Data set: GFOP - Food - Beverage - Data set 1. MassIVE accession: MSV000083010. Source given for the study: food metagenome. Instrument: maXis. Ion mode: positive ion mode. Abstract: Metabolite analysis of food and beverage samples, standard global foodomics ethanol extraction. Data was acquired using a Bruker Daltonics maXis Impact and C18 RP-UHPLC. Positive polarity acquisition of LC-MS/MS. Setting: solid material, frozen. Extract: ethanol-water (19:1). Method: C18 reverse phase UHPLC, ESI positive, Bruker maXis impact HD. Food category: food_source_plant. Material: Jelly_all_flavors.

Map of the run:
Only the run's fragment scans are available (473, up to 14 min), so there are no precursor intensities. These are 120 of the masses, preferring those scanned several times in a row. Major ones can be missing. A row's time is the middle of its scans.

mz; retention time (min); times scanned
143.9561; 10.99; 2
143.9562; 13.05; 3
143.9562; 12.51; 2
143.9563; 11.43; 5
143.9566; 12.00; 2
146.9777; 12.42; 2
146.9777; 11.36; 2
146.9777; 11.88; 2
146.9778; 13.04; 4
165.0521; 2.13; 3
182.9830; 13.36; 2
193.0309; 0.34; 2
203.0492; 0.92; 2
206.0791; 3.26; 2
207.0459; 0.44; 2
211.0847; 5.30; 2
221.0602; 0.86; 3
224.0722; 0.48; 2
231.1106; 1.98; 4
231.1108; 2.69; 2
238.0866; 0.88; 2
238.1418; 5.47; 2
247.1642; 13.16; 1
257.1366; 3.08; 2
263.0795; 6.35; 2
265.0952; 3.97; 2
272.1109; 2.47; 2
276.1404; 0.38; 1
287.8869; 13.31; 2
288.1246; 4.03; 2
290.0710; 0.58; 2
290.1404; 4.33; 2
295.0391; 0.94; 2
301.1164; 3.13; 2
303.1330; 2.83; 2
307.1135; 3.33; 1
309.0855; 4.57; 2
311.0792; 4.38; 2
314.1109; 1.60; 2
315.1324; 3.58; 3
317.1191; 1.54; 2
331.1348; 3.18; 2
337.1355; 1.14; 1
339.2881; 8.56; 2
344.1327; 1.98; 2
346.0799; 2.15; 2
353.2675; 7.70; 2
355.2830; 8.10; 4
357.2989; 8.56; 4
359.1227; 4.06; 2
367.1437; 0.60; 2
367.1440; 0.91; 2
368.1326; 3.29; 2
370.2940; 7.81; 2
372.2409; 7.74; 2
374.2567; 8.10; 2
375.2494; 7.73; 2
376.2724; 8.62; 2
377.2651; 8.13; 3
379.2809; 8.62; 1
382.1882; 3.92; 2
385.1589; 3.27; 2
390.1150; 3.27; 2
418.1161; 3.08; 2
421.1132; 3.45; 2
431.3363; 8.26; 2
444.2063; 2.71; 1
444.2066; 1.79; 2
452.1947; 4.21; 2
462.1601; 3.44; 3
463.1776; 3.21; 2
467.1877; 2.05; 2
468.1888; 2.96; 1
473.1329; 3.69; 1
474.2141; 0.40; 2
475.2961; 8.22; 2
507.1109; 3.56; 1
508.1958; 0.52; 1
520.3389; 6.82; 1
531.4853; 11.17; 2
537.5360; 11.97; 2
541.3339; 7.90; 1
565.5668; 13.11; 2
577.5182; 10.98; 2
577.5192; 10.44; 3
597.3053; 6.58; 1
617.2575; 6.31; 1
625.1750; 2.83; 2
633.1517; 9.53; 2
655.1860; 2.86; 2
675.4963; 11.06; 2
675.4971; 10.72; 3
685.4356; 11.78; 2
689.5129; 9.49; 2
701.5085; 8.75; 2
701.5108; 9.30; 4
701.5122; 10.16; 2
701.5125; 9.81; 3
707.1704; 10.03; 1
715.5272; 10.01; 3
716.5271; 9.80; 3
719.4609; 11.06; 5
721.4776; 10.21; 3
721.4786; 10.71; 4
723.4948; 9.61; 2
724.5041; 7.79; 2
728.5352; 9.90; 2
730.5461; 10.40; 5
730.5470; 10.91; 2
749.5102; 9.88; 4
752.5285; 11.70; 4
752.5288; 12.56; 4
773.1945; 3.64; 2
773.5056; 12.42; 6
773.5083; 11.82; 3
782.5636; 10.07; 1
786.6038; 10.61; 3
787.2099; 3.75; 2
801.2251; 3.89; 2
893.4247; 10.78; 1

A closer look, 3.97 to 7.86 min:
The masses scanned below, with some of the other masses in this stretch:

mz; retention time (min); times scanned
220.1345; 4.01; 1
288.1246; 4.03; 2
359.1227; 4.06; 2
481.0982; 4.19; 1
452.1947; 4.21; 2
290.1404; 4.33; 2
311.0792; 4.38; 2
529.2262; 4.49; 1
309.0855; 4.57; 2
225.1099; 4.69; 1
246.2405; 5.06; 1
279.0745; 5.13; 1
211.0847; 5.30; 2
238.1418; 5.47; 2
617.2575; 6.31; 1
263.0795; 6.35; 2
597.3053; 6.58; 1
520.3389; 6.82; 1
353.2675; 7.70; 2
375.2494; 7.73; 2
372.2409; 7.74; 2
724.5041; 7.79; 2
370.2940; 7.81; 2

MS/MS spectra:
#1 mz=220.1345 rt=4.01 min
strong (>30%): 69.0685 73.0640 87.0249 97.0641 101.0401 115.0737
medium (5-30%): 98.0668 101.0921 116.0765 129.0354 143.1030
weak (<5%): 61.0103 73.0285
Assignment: Candidate ion formulas, none certain: C10H22NO2S+, score 0.75. If right, neutral C10H21NO2S, [M+H]+. Assuming C10H22NO2S+: fragments: 115.0737 C6H11O2+, 101.0401 C5H9S+, 97.0641 C6H9O+, 87.0249 C4H7S+, 73.0640 C4H9O+, 73.0285 C3H5O2+, 69.0685 C5H9+, 61.0103 C2H5S+.

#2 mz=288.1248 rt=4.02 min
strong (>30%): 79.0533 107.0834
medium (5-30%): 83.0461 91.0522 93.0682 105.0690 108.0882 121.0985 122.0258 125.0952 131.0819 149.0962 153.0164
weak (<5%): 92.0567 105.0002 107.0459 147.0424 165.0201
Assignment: Ion formula C13H22NO4S+; adduct and structure open. Likely class: Carboxylic acids and derivatives.
Annotated peaks:
m/z 153.0164 C7H5O4+
m/z 149.0962 C10H13O+
m/z 125.0952 C8H13O+
m/z 122.0258 C3H8NO2S+
m/z 121.0985 C9H13+
m/z 107.0834 C8H11+
m/z 105.0690 C8H9+
m/z 105.0002 C3H5O2S+
m/z 93.0682 C7H9+
m/z 91.0522 C7H7+
m/z 79.0533 C6H7+

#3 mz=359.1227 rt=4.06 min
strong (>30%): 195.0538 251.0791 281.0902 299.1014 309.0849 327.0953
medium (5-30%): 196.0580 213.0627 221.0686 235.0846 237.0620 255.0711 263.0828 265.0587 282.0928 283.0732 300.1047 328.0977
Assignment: Likely formula C18H18N2O6 ([M+H]+, ion C18H19N2O6+).
Annotated peaks:
m/z 327.0953 C17H15N2O5+
m/z 309.0849 C17H13N2O4+
m/z 299.1014 C16H15N2O4+
m/z 281.0902 C16H13N2O3+
m/z 265.0587 C15H9N2O3+
m/z 251.0791 C15H11N2O2+
m/z 237.0620 C14H9N2O2+
m/z 235.0846 C15H11N2O+
m/z 221.0686 C14H9N2O+
m/z 213.0627 C12H9N2O2+
m/z 195.0538 C12H7N2O+

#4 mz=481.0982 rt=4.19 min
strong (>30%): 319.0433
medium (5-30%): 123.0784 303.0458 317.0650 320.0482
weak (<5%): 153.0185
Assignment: Mass differences fit C6H10O5 to 319.0433. Candidate ion formulas, none certain: C18H25O13S+, score 0.50. If right, neutral C18H24O13S, [M+H]+. Assuming C18H25O13S+: assigned product ions: 303.0458 C15H11O7+, 153.0185 C4H9O4S+, 123.0784 C8H11O+.

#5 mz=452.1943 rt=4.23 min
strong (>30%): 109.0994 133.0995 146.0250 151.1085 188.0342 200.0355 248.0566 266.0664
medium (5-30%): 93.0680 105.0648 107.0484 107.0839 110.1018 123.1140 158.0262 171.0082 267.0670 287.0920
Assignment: No confident match or formula.

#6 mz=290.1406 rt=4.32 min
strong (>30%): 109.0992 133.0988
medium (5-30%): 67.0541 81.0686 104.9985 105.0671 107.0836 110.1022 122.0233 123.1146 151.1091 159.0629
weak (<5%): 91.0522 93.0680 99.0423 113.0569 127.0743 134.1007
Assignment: Likely formula C13H23NO4S ([M+H]+, ion C13H24NO4S+). Likely class: Carboxylic acids and derivatives.
Annotated peaks:
m/z 159.0629 C7H11O4+
m/z 151.1091 C10H15O+
m/z 133.0988 C10H13+
m/z 123.1146 C9H15+
m/z 122.0233 C6H4NO2+
m/z 109.0992 C8H13+
m/z 107.0836 C8H11+
m/z 104.9985 C3H5O2S+
m/z 81.0686 C6H9+
m/z 67.0541 C5H7+

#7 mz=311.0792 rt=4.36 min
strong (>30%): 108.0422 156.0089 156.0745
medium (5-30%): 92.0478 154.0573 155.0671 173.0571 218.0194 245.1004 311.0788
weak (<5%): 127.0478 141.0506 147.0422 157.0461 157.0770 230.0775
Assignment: [M+H]+ of C12H14N4O4S, probably Sulfadimethoxine, COc1cc(NS(=O)(=O)c2ccc(N)cc2)nc(OC)n1. Likely class: Benzene and substituted derivatives.
Annotated peaks:
m/z 311.0788 C12H15N4O4S+ precursor
m/z 245.1004 C12H13N4O2+
m/z 156.0745 C6H10N3O2+
m/z 156.0089 C6H6NO2S+
m/z 92.0478 C6H6N+
Structure candidates for C12H14N4O4S [M+H]+, most likely first:
Sulfadimethoxine, COc1cc(NS(=O)(=O)c2ccc(N)cc2)nc(OC)n1 (0.78)
sulphamoprine, COc1cc(OC)nc(NS(=O)(=O)c2ccc(N)cc2)n1 (0.09)
Sulfadoxine, COc1ncnc(NS(=O)(=O)c2ccc(N)cc2)c1OC (0.05)
none of these (0.08)

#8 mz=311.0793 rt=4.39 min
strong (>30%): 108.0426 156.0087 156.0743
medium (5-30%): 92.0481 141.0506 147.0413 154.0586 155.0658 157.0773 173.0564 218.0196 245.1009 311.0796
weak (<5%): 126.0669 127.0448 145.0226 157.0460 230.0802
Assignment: [M+H]+ of C12H14N4O4S, probably Sulfadimethoxine, COc1cc(NS(=O)(=O)c2ccc(N)cc2)nc(OC)n1. Likely class: Benzene and substituted derivatives.
Annotated peaks:
m/z 311.0796 C12H15N4O4S+ precursor
m/z 245.1009 C12H13N4O2+
m/z 156.0743 C6H10N3O2+
m/z 156.0087 C6H6NO2S+
m/z 154.0586 C6H8N3O2+
m/z 108.0426 C6H6NO+
m/z 92.0481 C6H6N+
Structure candidates for C12H14N4O4S [M+H]+, most likely first:
Sulfadimethoxine, COc1cc(NS(=O)(=O)c2ccc(N)cc2)nc(OC)n1 (0.78)
sulphamoprine, COc1cc(OC)nc(NS(=O)(=O)c2ccc(N)cc2)n1 (0.09)
Sulfadoxine, COc1ncnc(NS(=O)(=O)c2ccc(N)cc2)c1OC (0.05)
none of these (0.08)

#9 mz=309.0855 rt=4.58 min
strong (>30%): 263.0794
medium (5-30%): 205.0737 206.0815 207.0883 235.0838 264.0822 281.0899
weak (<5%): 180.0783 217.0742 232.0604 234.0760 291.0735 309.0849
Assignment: Ion formula C17H13N2O4+; adduct and structure open. Likely class: Harmala alkaloids. Possibly formed in the source.
Annotated peaks:
m/z 309.0849 C17H13N2O4+ precursor
m/z 281.0899 C16H13N2O3+
m/z 263.0794 C16H11N2O2+
m/z 235.0838 C15H11N2O+
m/z 207.0883 C14H11N2+
m/z 205.0737 C14H9N2+
m/z 180.0783 C13H10N+

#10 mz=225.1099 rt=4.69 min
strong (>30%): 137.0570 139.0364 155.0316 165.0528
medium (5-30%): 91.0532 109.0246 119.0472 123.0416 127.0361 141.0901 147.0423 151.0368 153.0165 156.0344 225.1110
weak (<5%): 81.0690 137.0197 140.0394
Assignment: [M+H]+ of C12H16O4; best candidate, uncertain: 2,4,6-trihydroxyphenylhexan-1-one, CCCCCC(=O)c1c(O)cc(O)cc1O. Likely class: Organooxygen compounds.
Annotated peaks:
m/z 225.1110 C12H17O4+ precursor
m/z 165.0528 C9H9O3+
m/z 155.0316 C7H7O4+
m/z 153.0165 C7H5O4+
m/z 151.0368 C8H7O3+
m/z 147.0423 C9H7O2+
m/z 141.0901 C8H13O2+
m/z 139.0364 C7H7O3+
m/z 137.0570 C8H9O2+
m/z 127.0361 C6H7O3+
m/z 123.0416 C7H7O2+
m/z 119.0472 C8H7O+
m/z 91.0532 C7H7+
m/z 81.0690 C6H9+
Structure candidates for C12H16O4 [M+H]+, most likely first:
2,4,6-trihydroxyphenylhexan-1-one, CCCCCC(=O)c1c(O)cc(O)cc1O (0.62)
none of these (0.38)

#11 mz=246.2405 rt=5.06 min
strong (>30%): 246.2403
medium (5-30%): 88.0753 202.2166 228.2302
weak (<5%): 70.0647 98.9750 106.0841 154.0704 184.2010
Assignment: Ion formula C14H32NO2+; adduct and structure open.
Annotated peaks:
m/z 246.2403 C14H32NO2+ precursor
m/z 228.2302 C14H30NO+

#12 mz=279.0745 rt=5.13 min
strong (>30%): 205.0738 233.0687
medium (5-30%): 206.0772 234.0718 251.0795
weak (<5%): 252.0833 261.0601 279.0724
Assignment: Likely formula C16H10N2O3 ([M+H]+, ion C16H11N2O3+).
Annotated peaks:
m/z 279.0724 C16H11N2O3+ precursor
m/z 251.0795 C15H11N2O2+
m/z 233.0687 C15H9N2O+
m/z 205.0738 C14H9N2+
Structure candidates for C16H10N2O3 [M+H]+, most likely first:
1-(furan-3-yl)-9H-pyrido[3,4-b]indole-3-carboxylic acid, O=C(O)c1cc2c([nH]c3ccccc32)c(-c2ccoc2)n1 (0.17)
Dehydroxymethylflazine, O=C(O)c1cc2c([nH]c3ccccc32)c(-c2ccco2)n1 (0.15)
none of these (0.68)

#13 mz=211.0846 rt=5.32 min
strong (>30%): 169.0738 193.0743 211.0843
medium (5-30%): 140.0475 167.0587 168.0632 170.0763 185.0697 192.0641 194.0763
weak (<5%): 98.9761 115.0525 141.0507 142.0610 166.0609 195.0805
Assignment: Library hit: 1-acetyl beta carboline; C13H10N2O; [M+H]+; c12[nH]c3ccccc3c1ccnc2C(C)=O. Compound class: Harmala alkaloids.
Annotated peaks:
m/z 211.0843 C13H11N2O+ precursor
m/z 193.0743 C13H9N2+
m/z 185.0697 C11H9N2O+
m/z 169.0738 C11H9N2+
m/z 167.0587 C11H7N2+

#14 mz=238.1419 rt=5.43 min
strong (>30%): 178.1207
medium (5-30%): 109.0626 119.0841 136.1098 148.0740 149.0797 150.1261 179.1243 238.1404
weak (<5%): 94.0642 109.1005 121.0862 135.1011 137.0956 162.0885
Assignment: Likely formula C13H19NO3 ([M+H]+, ion C13H20NO3+).
Annotated peaks:
m/z 238.1404 C13H20NO3+ precursor
m/z 178.1207 C11H16NO+
m/z 150.1261 C10H16N+
m/z 148.0740 C9H10NO+
m/z 137.0956 C9H13O+
m/z 136.1098 C9H14N+
m/z 119.0841 C9H11+
m/z 109.0626 C7H9O+

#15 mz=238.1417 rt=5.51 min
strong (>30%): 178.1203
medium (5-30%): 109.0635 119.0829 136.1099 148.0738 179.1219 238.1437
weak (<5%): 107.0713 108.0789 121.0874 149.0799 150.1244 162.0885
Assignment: Likely formula C13H19NO3 ([M+H]+, ion C13H20NO3+).
Annotated peaks:
m/z 238.1437 C13H20NO3+ precursor
m/z 178.1203 C11H16NO+
m/z 148.0738 C9H10NO+
m/z 136.1099 C9H14N+
m/z 119.0829 C9H11+
m/z 109.0635 C7H9O+

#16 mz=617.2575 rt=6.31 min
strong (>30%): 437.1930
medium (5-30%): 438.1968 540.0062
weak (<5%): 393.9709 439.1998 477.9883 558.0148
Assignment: Likely formula C30H42O12 ([M+Na]+, ion C30H42NaO12+).

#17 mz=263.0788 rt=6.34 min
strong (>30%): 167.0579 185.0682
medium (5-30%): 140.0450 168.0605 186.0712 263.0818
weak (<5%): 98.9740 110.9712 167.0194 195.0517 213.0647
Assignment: [M+H]+ of C16H10N2O2; best candidate, uncertain: furan-2-yl(9H-pyrido[3,4-b]indol-1-yl)methanone, O=C(c1ccco1)c1nccc2c1[nH]c1ccccc12. Some main peaks are unassigned, so the spectrum may be mixed.

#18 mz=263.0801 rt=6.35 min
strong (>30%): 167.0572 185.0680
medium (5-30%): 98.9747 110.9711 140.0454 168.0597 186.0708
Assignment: [M+H]+ of C16H10N2O2; best candidate, uncertain: furan-2-yl(9H-pyrido[3,4-b]indol-1-yl)methanone, O=C(c1ccco1)c1nccc2c1[nH]c1ccccc12.
Annotated peaks:
m/z 167.0572 C11H7N2+
Structure candidates for C16H10N2O2 [M+H]+, most likely first:
furan-2-yl(9H-pyrido[3,4-b]indol-1-yl)methanone, O=C(c1ccco1)c1nccc2c1[nH]c1ccccc12 (0.65)
furan-2-yl(pyrrolo[1,2-a]quinoxalin-4-yl)methanone, O=C(c1ccco1)c1nc2ccccc2n2cccc12 (0.03)
none of these (0.32)

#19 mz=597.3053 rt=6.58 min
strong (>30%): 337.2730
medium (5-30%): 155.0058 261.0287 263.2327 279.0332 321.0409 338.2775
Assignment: A weak lead: LPI 18:2, C27H49O12P, [M+H]+.
Annotated peaks:
m/z 337.2730 C21H37O3+
m/z 263.2327 C18H31O+

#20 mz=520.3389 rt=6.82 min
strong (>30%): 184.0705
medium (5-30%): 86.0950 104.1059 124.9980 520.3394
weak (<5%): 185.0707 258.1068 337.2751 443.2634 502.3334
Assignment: lysophosphatidylcholine; LPC 18:2; C26H50NO7P; [M+H]+. Double-bond position and branching are not determined.
Annotated peaks:
m/z 520.3394 C26H51NO7P+ precursor
m/z 184.0705 C5H15NO4P+
m/z 124.9980 C2H6O4P+
m/z 104.1059 C5H14NO+
m/z 86.0950 C5H12N+

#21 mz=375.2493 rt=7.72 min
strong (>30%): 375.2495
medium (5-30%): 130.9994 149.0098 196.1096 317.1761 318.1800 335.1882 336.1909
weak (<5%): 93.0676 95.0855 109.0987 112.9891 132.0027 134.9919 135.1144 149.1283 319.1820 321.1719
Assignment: Ion formula C21H36NaO4+; adduct and structure open. Another ion of the same compound would help confirm this.

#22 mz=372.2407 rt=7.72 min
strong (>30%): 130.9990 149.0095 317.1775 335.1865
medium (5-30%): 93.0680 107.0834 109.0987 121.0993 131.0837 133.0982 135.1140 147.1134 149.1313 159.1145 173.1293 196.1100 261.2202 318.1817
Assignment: Small ions: 149.1313 C11H17+.

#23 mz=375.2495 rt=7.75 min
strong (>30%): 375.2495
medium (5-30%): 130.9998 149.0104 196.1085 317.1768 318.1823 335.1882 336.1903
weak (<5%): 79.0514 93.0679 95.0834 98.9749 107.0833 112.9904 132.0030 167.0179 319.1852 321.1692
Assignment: Ion formula C21H36NaO4+; adduct and structure open. Another ion of the same compound would help confirm this.

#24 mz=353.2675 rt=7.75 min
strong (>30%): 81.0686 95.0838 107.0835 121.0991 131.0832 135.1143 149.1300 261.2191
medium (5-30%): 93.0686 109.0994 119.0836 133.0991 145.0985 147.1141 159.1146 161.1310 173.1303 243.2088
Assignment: Likely formula C21H36O4 ([M+H]+, ion C21H37O4+). Likely class: Fatty Acyls.
Annotated peaks:
m/z 261.2191 C18H29O+
m/z 243.2088 C18H27+
m/z 173.1303 C13H17+
m/z 161.1310 C12H17+
m/z 159.1146 C12H15+
m/z 149.1300 C11H17+
m/z 147.1141 C11H15+
m/z 145.0985 C11H13+
m/z 135.1143 C10H15+
m/z 133.0991 C10H13+
m/z 131.0832 C10H11+
m/z 121.0991 C9H13+
m/z 119.0836 C9H11+
m/z 109.0994 C8H13+
m/z 107.0835 C8H11+
m/z 95.0838 C7H11+
m/z 93.0686 C7H9+
m/z 81.0686 C6H9+

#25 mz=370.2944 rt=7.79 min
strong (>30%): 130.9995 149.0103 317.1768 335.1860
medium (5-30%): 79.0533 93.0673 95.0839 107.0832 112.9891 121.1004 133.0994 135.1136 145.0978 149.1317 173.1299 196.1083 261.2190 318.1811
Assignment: Ion formula C21H40NO4+; adduct and structure open. Some main peaks are unassigned, so the spectrum may be mixed.

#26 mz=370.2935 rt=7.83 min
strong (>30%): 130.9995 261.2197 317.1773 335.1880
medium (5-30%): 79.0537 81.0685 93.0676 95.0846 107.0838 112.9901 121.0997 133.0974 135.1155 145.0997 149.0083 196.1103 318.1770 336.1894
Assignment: Ion formula C21H40NO4+; adduct and structure open. Some main peaks are unassigned, so the spectrum may be mixed.

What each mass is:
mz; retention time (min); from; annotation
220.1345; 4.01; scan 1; no label
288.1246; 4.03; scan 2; C13H22NO4S+
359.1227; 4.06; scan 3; probably C18H18N2O6 [M+H]+
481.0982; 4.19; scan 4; no label
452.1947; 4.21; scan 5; no label
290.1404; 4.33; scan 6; probably C13H23NO4S [M+H]+
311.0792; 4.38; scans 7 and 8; likely Sulfadimethoxine, C12H14N4O4S [M+H]+, often an added standard
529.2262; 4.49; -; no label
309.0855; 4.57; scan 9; C17H13N2O4+
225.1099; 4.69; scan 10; tentatively 2,4,6-trihydroxyphenylhexan-1-one, C12H16O4 [M+H]+
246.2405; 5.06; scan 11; C14H32NO2+
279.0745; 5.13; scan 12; probably C16H10N2O3 [M+H]+
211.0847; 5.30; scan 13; putatively 1-acetyl beta carboline, C13H10N2O [M+H]+
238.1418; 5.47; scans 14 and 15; probably C13H19NO3 [M+H]+
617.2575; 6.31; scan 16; probably C30H42O12 [M+Na]+
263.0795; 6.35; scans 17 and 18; tentatively furan-2-yl(9H-pyrido[3,4-b]indol-1-yl)methanone, C16H10N2O2 [M+H]+ (the spectrum may be mixed)
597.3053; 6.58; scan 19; tentatively LPI 18:2, C27H49O12P [M+H]+
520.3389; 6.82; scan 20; LPC 18:2, C26H50NO7P [M+H]+
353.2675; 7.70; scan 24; probably C21H36O4 [M+H]+
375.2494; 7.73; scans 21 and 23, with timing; probably [M+Na]+ of the molecule that gives 353.2675 (C21H36O4)
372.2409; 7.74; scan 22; no label
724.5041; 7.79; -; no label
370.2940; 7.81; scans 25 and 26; probably C21H40NO4+ (the spectrum may be mixed)

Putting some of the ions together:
- At 7.70 min, 2 masses probably come from one molecule, C21H36O4: 353.2675 [M+H]+ and 375.2494 [M+Na]+.